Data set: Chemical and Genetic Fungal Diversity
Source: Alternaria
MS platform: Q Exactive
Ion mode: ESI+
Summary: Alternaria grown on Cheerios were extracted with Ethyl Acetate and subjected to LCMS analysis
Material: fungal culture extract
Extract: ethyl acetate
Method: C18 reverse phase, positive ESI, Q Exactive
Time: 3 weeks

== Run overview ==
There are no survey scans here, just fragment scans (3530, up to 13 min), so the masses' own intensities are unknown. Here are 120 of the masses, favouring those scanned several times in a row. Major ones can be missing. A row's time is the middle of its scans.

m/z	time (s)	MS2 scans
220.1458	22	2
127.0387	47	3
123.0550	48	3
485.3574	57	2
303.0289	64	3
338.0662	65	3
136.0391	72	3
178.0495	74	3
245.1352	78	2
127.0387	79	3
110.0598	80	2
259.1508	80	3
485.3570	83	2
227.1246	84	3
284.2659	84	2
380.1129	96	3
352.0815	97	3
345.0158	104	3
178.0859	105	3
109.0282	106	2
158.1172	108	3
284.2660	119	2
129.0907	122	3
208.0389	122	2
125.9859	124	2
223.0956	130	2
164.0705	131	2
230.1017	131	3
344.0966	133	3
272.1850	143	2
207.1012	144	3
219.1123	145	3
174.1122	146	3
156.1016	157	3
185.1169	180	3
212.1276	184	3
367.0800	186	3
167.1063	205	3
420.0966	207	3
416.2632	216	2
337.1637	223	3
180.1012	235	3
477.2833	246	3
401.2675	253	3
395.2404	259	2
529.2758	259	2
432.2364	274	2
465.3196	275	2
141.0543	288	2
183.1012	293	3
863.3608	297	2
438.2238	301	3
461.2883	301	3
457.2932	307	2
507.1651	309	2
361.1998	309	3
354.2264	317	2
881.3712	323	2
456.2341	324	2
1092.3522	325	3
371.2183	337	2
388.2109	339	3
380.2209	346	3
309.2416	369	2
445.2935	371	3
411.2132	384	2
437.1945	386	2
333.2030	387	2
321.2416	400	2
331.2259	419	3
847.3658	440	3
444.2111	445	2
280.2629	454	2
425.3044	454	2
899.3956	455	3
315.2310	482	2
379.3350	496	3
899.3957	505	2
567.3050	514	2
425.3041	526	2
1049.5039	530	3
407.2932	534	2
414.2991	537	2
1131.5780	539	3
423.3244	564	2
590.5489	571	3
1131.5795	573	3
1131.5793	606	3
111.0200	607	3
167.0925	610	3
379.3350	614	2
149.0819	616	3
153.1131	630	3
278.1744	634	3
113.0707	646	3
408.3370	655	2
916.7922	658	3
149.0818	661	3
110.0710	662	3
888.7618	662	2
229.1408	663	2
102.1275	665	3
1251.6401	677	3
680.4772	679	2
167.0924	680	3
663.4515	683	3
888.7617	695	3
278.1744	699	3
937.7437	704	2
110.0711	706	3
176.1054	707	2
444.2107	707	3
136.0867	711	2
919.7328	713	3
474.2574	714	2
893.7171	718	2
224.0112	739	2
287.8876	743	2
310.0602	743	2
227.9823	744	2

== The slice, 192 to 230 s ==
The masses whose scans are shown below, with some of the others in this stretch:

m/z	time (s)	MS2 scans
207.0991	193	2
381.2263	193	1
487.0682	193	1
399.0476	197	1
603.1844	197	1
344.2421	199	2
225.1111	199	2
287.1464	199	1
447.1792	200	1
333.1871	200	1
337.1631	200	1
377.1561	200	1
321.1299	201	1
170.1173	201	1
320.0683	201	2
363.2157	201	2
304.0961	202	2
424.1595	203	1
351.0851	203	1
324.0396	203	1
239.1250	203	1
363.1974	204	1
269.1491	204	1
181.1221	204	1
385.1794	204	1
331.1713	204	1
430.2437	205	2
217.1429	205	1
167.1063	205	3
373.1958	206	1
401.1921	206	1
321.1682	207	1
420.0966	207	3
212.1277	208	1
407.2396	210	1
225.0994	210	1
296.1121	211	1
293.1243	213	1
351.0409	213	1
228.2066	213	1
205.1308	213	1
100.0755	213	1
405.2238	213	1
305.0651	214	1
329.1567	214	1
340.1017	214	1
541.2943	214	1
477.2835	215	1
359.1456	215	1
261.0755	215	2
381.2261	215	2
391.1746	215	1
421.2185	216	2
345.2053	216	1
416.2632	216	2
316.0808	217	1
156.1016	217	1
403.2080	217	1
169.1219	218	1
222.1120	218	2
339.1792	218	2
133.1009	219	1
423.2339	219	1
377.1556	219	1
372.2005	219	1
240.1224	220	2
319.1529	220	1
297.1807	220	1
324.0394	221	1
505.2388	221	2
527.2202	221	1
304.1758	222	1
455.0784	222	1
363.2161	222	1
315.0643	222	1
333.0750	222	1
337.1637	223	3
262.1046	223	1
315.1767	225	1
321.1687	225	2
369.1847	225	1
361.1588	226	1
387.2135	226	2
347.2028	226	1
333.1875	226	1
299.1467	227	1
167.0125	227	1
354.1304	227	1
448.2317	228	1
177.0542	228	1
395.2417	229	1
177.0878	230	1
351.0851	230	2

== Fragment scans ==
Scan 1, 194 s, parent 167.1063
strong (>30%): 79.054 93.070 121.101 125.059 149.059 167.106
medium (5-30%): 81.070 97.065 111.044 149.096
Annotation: Fragment formulas: 149.096 C10H13O+, 125.059 C7H9O2+, 121.101 C9H13+, 93.070 C7H9+, 81.070 C6H9+, 79.054 C6H7+. Composition C10H15O2+; not identified further.

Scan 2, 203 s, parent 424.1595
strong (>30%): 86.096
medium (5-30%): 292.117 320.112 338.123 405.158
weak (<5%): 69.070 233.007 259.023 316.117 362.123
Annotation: C20H26NO9+; most likely C20H25NO9 as [M+H]+. No structure assigned.

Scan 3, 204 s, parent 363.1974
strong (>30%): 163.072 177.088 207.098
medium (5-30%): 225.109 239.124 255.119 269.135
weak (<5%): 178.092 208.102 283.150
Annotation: Fragment formulas: 177.088 C7H9N6+, 163.072 C6H7N6+. C13H27N6O6+; most likely C13H26N6O6 as [M+H]+. No structure assigned. Class: Organonitrogen compounds.
Ranked candidates for C13H26N6O6 [M+H]+: COCN(CO)c1nc(N(CO)COC)nc(N(COC)COC)n1 46% | COCN(COC)c1nc(N(CO)CO)nc(N(COC)COC)n1 23% | none of these 31%

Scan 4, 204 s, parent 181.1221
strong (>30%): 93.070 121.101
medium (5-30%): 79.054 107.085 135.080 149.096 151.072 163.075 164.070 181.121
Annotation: Fragments: 121.101 C9H13+, 93.070 C7H9+, 79.054 C6H7+. Composition C11H17O2+; not identified further.

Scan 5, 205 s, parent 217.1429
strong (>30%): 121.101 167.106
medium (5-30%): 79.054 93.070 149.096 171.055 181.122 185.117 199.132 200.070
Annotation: Assigned ions: 167.106 C10H15O2+, 121.101 C9H13+. C11H21O4+; most likely C11H20O4 as [M+H]+. No structure assigned.

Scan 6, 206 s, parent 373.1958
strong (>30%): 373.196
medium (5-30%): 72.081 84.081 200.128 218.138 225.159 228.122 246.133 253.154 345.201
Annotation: C17H29N2O7+; most likely C17H28N2O7 as [M+H]+. No structure assigned.

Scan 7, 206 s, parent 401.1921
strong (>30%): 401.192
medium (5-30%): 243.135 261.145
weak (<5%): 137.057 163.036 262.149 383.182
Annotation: C21H30NaO6+; most likely C21H30O6 as [M+Na]+. No structure assigned.
Ranked candidates for C21H30O6 [M+Na]+: CC1CC(=O)C2=C(O1)OC1(C)CCC3(O)C(C)(C)C(O)CC(=O)C3(C)C1C2 7% | C=CC1(C)C2CC3=C(OC(C)CC3=O)OC2(C)CCC1(O)C(C)(C)C(=O)O 4% | CC1CC(=O)C2=C(O1)OC1(C)C(O)CC3C(C)(C)C(O)CC(=O)C3(C)C1C2 3% | none of these 86%

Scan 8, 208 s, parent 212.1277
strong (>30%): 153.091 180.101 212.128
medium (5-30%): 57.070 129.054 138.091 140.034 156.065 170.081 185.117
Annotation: Fragment formulas: 185.117 C10H17O3+, 180.101 C10H14NO2+, 170.081 C8H12NO3+, 156.065 C7H10NO3+, 153.091 C9H13O2+, 57.070 C4H9+. C11H18NO3+; most likely C11H17NO3 as [M+H]+. No structure assigned.

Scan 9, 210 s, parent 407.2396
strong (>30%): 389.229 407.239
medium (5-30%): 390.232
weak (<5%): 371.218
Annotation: C21H36NaO6+; most likely C21H36O6 as [M+Na]+. No structure assigned.
Ranked candidates for C21H36O6 [M+Na]+: dihydrostemphyloxin I, CCC(CO)C1C(C)(O)C(=O)C2CC(C)(O)CC(C)C2C1(C)C(=O)CCO 15% | Dihydrosarcostin, CC(O)C1(O)CCC2(O)C3(O)CCC4CC(O)CCC4(C)C3CC(O)C12C 4% | none of these 81%

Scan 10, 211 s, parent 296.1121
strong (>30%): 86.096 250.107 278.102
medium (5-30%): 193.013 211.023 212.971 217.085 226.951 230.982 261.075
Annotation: Assigned ions: 278.102 C14H16NO5+, 250.107 C13H16NO4+. C14H18NO6+; most likely C14H17NO6 as [M+H]+. No structure assigned.

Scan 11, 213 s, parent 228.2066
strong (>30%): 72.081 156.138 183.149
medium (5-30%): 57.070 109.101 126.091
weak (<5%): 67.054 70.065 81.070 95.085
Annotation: Composition C12H26N3O+; not identified further.

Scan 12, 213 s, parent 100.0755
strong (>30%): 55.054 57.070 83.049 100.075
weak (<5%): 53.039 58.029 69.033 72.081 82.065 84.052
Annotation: Composition C5H10NO+; not identified further.

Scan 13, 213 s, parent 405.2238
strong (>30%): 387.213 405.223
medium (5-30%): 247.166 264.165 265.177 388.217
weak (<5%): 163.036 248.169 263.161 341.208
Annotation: Assigned ions: 387.213 C21H32NaO5+, 247.166 C14H24NaO2+. C21H34NaO6+; most likely C21H34O6 as [M+Na]+. No structure assigned. Class: Prenol lipids.

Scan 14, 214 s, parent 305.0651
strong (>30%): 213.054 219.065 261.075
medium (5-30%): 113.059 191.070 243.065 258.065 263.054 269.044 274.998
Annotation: Peaks explained: 261.075 C14H13O5+, 219.065 C12H11O4+. Composition C15H13O7+; not identified further.

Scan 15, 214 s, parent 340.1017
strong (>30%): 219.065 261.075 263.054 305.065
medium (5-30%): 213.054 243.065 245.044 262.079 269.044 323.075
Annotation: Fragment formulas: 305.065 C15H13O7+, 261.075 C14H13O5+. Composition C15H18NO8+; not identified further.

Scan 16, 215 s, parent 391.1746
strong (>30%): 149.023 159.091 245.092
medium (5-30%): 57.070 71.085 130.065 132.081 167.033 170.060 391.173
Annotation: Putatively H-trp-trp-oh (C22H22N4O3, [M+H]+): NC(Cc1c[nH]c2ccccc12)C(=O)NC(Cc1c[nH]c2ccccc12)C(=O)O. (Carboxylic acids and derivatives)

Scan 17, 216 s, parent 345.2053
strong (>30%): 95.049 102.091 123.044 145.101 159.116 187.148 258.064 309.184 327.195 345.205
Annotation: Composition C21H29O4+; not identified further.

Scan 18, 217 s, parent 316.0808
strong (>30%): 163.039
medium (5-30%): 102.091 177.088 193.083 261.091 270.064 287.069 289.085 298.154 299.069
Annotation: Composition C16H14NO6+; not identified further.

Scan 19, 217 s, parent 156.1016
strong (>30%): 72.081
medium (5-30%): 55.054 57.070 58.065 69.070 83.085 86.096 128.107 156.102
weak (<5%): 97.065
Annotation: Assigned ions: 128.107 C7H14NO+, 72.081 C4H10N+, 58.065 C3H8N+, 57.070 C4H9+. Composition C8H14NO2+; not identified further.
Ranked candidates for C8H13NO2 [M+H]+: Bemegride, CCC1(C)CC(=O)NC(=O)C1 33% | none of these 67%

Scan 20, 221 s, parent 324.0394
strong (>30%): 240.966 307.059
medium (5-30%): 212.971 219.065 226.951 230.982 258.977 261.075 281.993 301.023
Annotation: Probably not a sample metabolite as such: calcium adduct ion, CaC9H17N2O6Cl+.

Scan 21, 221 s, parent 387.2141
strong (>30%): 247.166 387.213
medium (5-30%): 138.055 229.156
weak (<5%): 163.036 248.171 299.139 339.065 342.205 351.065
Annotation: C21H32NaO5+; most likely C21H32O5 as [M+Na]+. No structure assigned. A better scan would help confirm this.

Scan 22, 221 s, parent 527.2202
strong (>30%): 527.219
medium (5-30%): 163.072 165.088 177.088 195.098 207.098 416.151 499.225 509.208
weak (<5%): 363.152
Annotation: Ranked ion formulas (unconfirmed): C22H36N2NaO11+ 0.12. Precursor loses CO to 499.225.

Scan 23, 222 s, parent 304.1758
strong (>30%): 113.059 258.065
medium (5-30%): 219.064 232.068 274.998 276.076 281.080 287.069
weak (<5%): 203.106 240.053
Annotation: C14H26NO6+; most likely C14H22O6 as [M+NH4]+. No structure assigned. A better scan would help confirm this.
Ranked candidates for C14H22O6 [M+NH4]+: C=C(C)C(=O)OCCOCCOCCOC(=O)C(=C)C 45% | none of these 55%

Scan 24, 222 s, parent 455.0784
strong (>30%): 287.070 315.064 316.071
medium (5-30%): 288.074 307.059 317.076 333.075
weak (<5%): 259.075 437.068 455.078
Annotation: Not annotated.

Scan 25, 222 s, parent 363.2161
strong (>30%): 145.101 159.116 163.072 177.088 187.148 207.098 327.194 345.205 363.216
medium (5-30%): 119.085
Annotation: C21H31O5+; most likely C21H30O5 as [M+H]+. No structure assigned. A better scan would help confirm this.

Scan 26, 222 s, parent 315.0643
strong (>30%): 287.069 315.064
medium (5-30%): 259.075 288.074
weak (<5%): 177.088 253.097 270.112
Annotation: Best ion formula, uncertain: C20H11O4+.
Ranked candidates for C20H10O4 [M+H]+: 6-(5,8-dioxonaphthalen-2-yl)naphthalene-1,4-dione, O=C1C=CC(=O)c2cc(-c3ccc4c(c3)C(=O)C=CC4=O)ccc21 25% | O=C1C=CC(=O)c2c1cccc2-c1cccc2c1C(=O)C=CC2=O (in silico) 5% | O=C1C=CC(=O)c2cc(-c3cccc4c3C(=O)C=CC4=O)ccc21 3% | none of these 67%

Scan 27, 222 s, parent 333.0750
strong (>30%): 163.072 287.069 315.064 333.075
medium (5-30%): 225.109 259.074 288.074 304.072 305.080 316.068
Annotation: Fragment formulas: 315.064 C20H11O4+, 305.080 C19H13O4+, 287.069 C19H11O3+, 259.074 C18H11O2+. C20H13O5+; most likely C20H12O5 as [M+H]+. No structure assigned.

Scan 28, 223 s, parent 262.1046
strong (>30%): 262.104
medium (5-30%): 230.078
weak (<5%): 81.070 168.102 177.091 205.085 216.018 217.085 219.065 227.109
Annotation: C12H17NNaO4+; most likely C12H17NO4 as [M+Na]+. No structure assigned. A better scan would help confirm this.
Ranked candidates for C12H17NO4 [M+Na]+: Dihydroisoflavipucine, Cc1cc2c(c(=O)[nH]1)OC(C(O)CC(C)C)O2 14% | none of these 86%

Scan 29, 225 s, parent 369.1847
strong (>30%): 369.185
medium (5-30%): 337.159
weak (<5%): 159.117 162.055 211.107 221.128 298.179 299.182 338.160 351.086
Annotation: Precursor loses CH4O to 337.159. By mass alone: 159.117 C12H15+.

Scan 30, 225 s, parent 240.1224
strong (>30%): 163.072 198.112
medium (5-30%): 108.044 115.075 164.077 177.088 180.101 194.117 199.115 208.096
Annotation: Elutes with scan 28, and the two masses fit one molecule, C12H17NO4, as [M+Na]+ there and [M+H]+ here. The ion is then C12H18NO4+.

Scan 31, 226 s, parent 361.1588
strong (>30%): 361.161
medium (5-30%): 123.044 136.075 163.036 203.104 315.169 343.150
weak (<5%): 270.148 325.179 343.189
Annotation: Best ion formula, uncertain: C18H26NaO6+.

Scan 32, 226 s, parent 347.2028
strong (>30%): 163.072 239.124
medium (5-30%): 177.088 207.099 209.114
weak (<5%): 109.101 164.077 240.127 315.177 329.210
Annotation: [M+H]+ of C13H26N6O5; best candidate, uncertain: COCNc1nc(N(COC)COC)nc(N(COC)COC)n1. Class: Triazines.
Ranked candidates for C13H26N6O5 [M+H]+: COCNc1nc(N(COC)COC)nc(N(COC)COC)n1 69% | none of these 31%

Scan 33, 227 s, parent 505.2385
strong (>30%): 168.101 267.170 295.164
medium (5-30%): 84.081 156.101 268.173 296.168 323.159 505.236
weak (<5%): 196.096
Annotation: Ranked ion formulas (unconfirmed): C23H41N2O6S2+ 0.15. By mass alone: 156.101 C8H14NO2+, 84.081 C5H10N+. Possible markers: 84.081 (lysine or pipecolate immonium).

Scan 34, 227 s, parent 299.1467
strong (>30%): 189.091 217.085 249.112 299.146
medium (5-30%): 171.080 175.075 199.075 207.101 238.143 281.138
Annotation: Best ion formula, uncertain: C13H24NaO6+. This ion alone may not settle the call.

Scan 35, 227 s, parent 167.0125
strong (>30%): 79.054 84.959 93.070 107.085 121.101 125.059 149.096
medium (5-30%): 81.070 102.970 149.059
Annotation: Likely inorganic or metal-containing ion. A better scan would help confirm this.

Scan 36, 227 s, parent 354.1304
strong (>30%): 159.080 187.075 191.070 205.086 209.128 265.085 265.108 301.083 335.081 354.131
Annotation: Probably not a sample metabolite as such: calcium adduct ion, CaC11H26N2O8+.

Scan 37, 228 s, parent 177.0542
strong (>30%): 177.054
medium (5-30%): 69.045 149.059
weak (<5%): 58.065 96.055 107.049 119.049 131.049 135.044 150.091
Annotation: Peaks explained: 149.059 C9H9O2+, 135.044 C8H7O2+, 131.049 C9H7O+, 119.049 C8H7O+, 107.049 C7H7O+. Best ion formula, uncertain: C10H9O3+.

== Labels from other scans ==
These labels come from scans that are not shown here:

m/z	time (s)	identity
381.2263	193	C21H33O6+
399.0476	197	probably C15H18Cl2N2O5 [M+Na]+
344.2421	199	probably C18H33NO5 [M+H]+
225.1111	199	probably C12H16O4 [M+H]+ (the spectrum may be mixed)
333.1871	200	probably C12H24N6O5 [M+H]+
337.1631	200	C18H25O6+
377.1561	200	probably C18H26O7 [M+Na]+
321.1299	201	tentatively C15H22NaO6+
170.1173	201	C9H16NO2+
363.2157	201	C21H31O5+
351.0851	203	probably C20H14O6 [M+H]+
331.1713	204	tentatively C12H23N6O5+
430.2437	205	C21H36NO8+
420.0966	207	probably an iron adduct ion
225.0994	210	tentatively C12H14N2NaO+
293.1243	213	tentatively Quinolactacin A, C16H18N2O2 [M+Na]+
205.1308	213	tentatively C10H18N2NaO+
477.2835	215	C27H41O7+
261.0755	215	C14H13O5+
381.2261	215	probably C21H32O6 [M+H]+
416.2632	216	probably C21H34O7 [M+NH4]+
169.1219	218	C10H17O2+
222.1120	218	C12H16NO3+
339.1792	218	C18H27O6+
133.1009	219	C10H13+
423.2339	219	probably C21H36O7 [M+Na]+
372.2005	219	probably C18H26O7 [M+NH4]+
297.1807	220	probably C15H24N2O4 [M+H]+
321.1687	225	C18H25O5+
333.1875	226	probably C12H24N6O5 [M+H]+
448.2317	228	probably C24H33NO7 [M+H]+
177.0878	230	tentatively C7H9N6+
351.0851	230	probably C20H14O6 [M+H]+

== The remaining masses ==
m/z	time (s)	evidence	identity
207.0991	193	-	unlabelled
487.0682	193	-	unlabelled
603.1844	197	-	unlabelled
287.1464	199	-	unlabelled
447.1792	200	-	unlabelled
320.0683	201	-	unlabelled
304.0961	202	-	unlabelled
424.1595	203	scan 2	probably C20H25NO9 [M+H]+
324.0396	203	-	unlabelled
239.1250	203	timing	probably [M+Na]+ of the molecule that gives 217.1429 (C11H20O4)
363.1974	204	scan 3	probably C13H26N6O6 [M+H]+
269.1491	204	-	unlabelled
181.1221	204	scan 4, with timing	probably [M+H-2H2O]+ of the molecule that gives 217.1429 (C11H20O4)
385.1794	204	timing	probably [M+Na]+ of the molecule that gives 363.1974 (C13H26N6O6)
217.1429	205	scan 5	probably C11H20O4 [M+H]+
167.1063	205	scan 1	C10H15O2+
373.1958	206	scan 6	probably C17H28N2O7 [M+H]+
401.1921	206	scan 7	probably C21H30O6 [M+Na]+
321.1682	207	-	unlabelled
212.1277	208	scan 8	probably C11H17NO3 [M+H]+
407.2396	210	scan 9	probably C21H36O6 [M+Na]+
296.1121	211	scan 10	probably C14H17NO6 [M+H]+
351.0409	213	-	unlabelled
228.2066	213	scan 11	C12H26N3O+
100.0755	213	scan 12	C5H10NO+
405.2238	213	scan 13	probably C21H34O6 [M+Na]+
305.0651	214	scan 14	C15H13O7+
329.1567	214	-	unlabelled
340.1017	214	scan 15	C15H18NO8+
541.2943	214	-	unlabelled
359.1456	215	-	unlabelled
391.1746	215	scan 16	putatively H-trp-trp-oh, C22H22N4O3 [M+H]+
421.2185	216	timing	probably [M+Na]+ of the molecule that gives 416.2632 (C21H34O7)
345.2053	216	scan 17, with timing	probably [M+H-2H2O]+ of the molecule that gives 381.2261 (C21H32O6)
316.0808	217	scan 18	C16H14NO6+
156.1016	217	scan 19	C8H14NO2+
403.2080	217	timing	probably [M+Na]+ of the molecule that gives 381.2261 (C21H32O6)
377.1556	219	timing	probably [M+Na]+ of the molecule that gives 372.2005 (C18H26O7)
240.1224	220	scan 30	probably C12H17NO4 [M+H]+ (the spectrum may be mixed)
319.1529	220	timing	probably [M+H-2H2O]+ of the molecule that gives 372.2005 (C18H26O7)
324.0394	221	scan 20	probably a calcium adduct ion
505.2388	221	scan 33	unlabelled
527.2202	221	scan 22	unlabelled
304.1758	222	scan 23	probably C14H22O6 [M+NH4]+
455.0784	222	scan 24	unlabelled
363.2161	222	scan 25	probably C21H30O5 [M+H]+
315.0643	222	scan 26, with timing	probably [M+H-H2O]+ of the molecule that gives 333.0750 (C20H12O5)
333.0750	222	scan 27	probably C20H12O5 [M+H]+
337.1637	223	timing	probably [M+H-H2O]+ of the molecule that gives 372.2005 (C18H26O7)
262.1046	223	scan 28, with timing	probably [M+Na]+ of the molecule that gives 240.1224 (C12H17NO4)
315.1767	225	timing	probably [M+H-H2O]+ of the molecule that gives 333.1875 (C12H24N6O5)
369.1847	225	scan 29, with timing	probably [M+Na]+ of the molecule that gives 347.2028 (tentatively COCNc1nc(N(COC)COC)nc(N(COC)COC)n1), usually a lab contaminant
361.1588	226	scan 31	tentatively C18H26NaO6+
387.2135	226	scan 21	probably C21H32O5 [M+Na]+
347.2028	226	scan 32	tentatively COCNc1nc(N(COC)COC)nc(N(COC)COC)n1, C13H26N6O5 [M+H]+, usually a lab contaminant
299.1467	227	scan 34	tentatively C13H24NaO6+
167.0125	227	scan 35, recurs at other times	probably an inorganic or metal-containing ion (perhaps background, or a peak's tail)
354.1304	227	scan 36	probably a calcium adduct ion
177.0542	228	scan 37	tentatively C10H9O3+
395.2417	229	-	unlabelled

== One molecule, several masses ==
- At 204 s, 2 masses probably come from one molecule, C13H26N6O6: 363.1974 [M+H]+ and 385.1794 [M+Na]+.
- At 205 s, 3 masses probably come from one molecule, C11H20O4: 217.1429 [M+H]+, 239.1250 [M+Na]+ and 181.1221 [M+H-2H2O]+.
- At 215 s, 3 masses probably come from one molecule, C21H32O6: 381.2261 [M+H]+, 403.2080 [M+Na]+ and 345.2053 [M+H-2H2O]+.
- At 216 s, 2 masses probably come from one molecule, C21H34O7: 416.2632 [M+NH4]+ and 421.2185 [M+Na]+.
- At 219 s, 4 masses probably come from one molecule, C18H26O7: 372.2005 [M+NH4]+, 377.1556 [M+Na]+, 337.1637 [M+H-H2O]+ and 319.1529 [M+H-2H2O]+.
- At 220 s, 2 masses probably come from one molecule, C12H17NO4: 240.1224 [M+H]+ and 262.1046 [M+Na]+.
- At 222 s, 2 masses probably come from one molecule, C20H12O5: 333.0750 [M+H]+ and 315.0643 [M+H-H2O]+.
- At 226 s, 2 masses probably come from one molecule, tentatively COCNc1nc(N(COC)COC)nc(N(COC)COC)n1 (C13H26N6O5), usually a lab contaminant: 347.2028 [M+H]+ and 369.1847 [M+Na]+.
- At 226 s, 2 masses probably come from one molecule, C12H24N6O5: 333.1875 [M+H]+ and 315.1767 [M+H-H2O]+.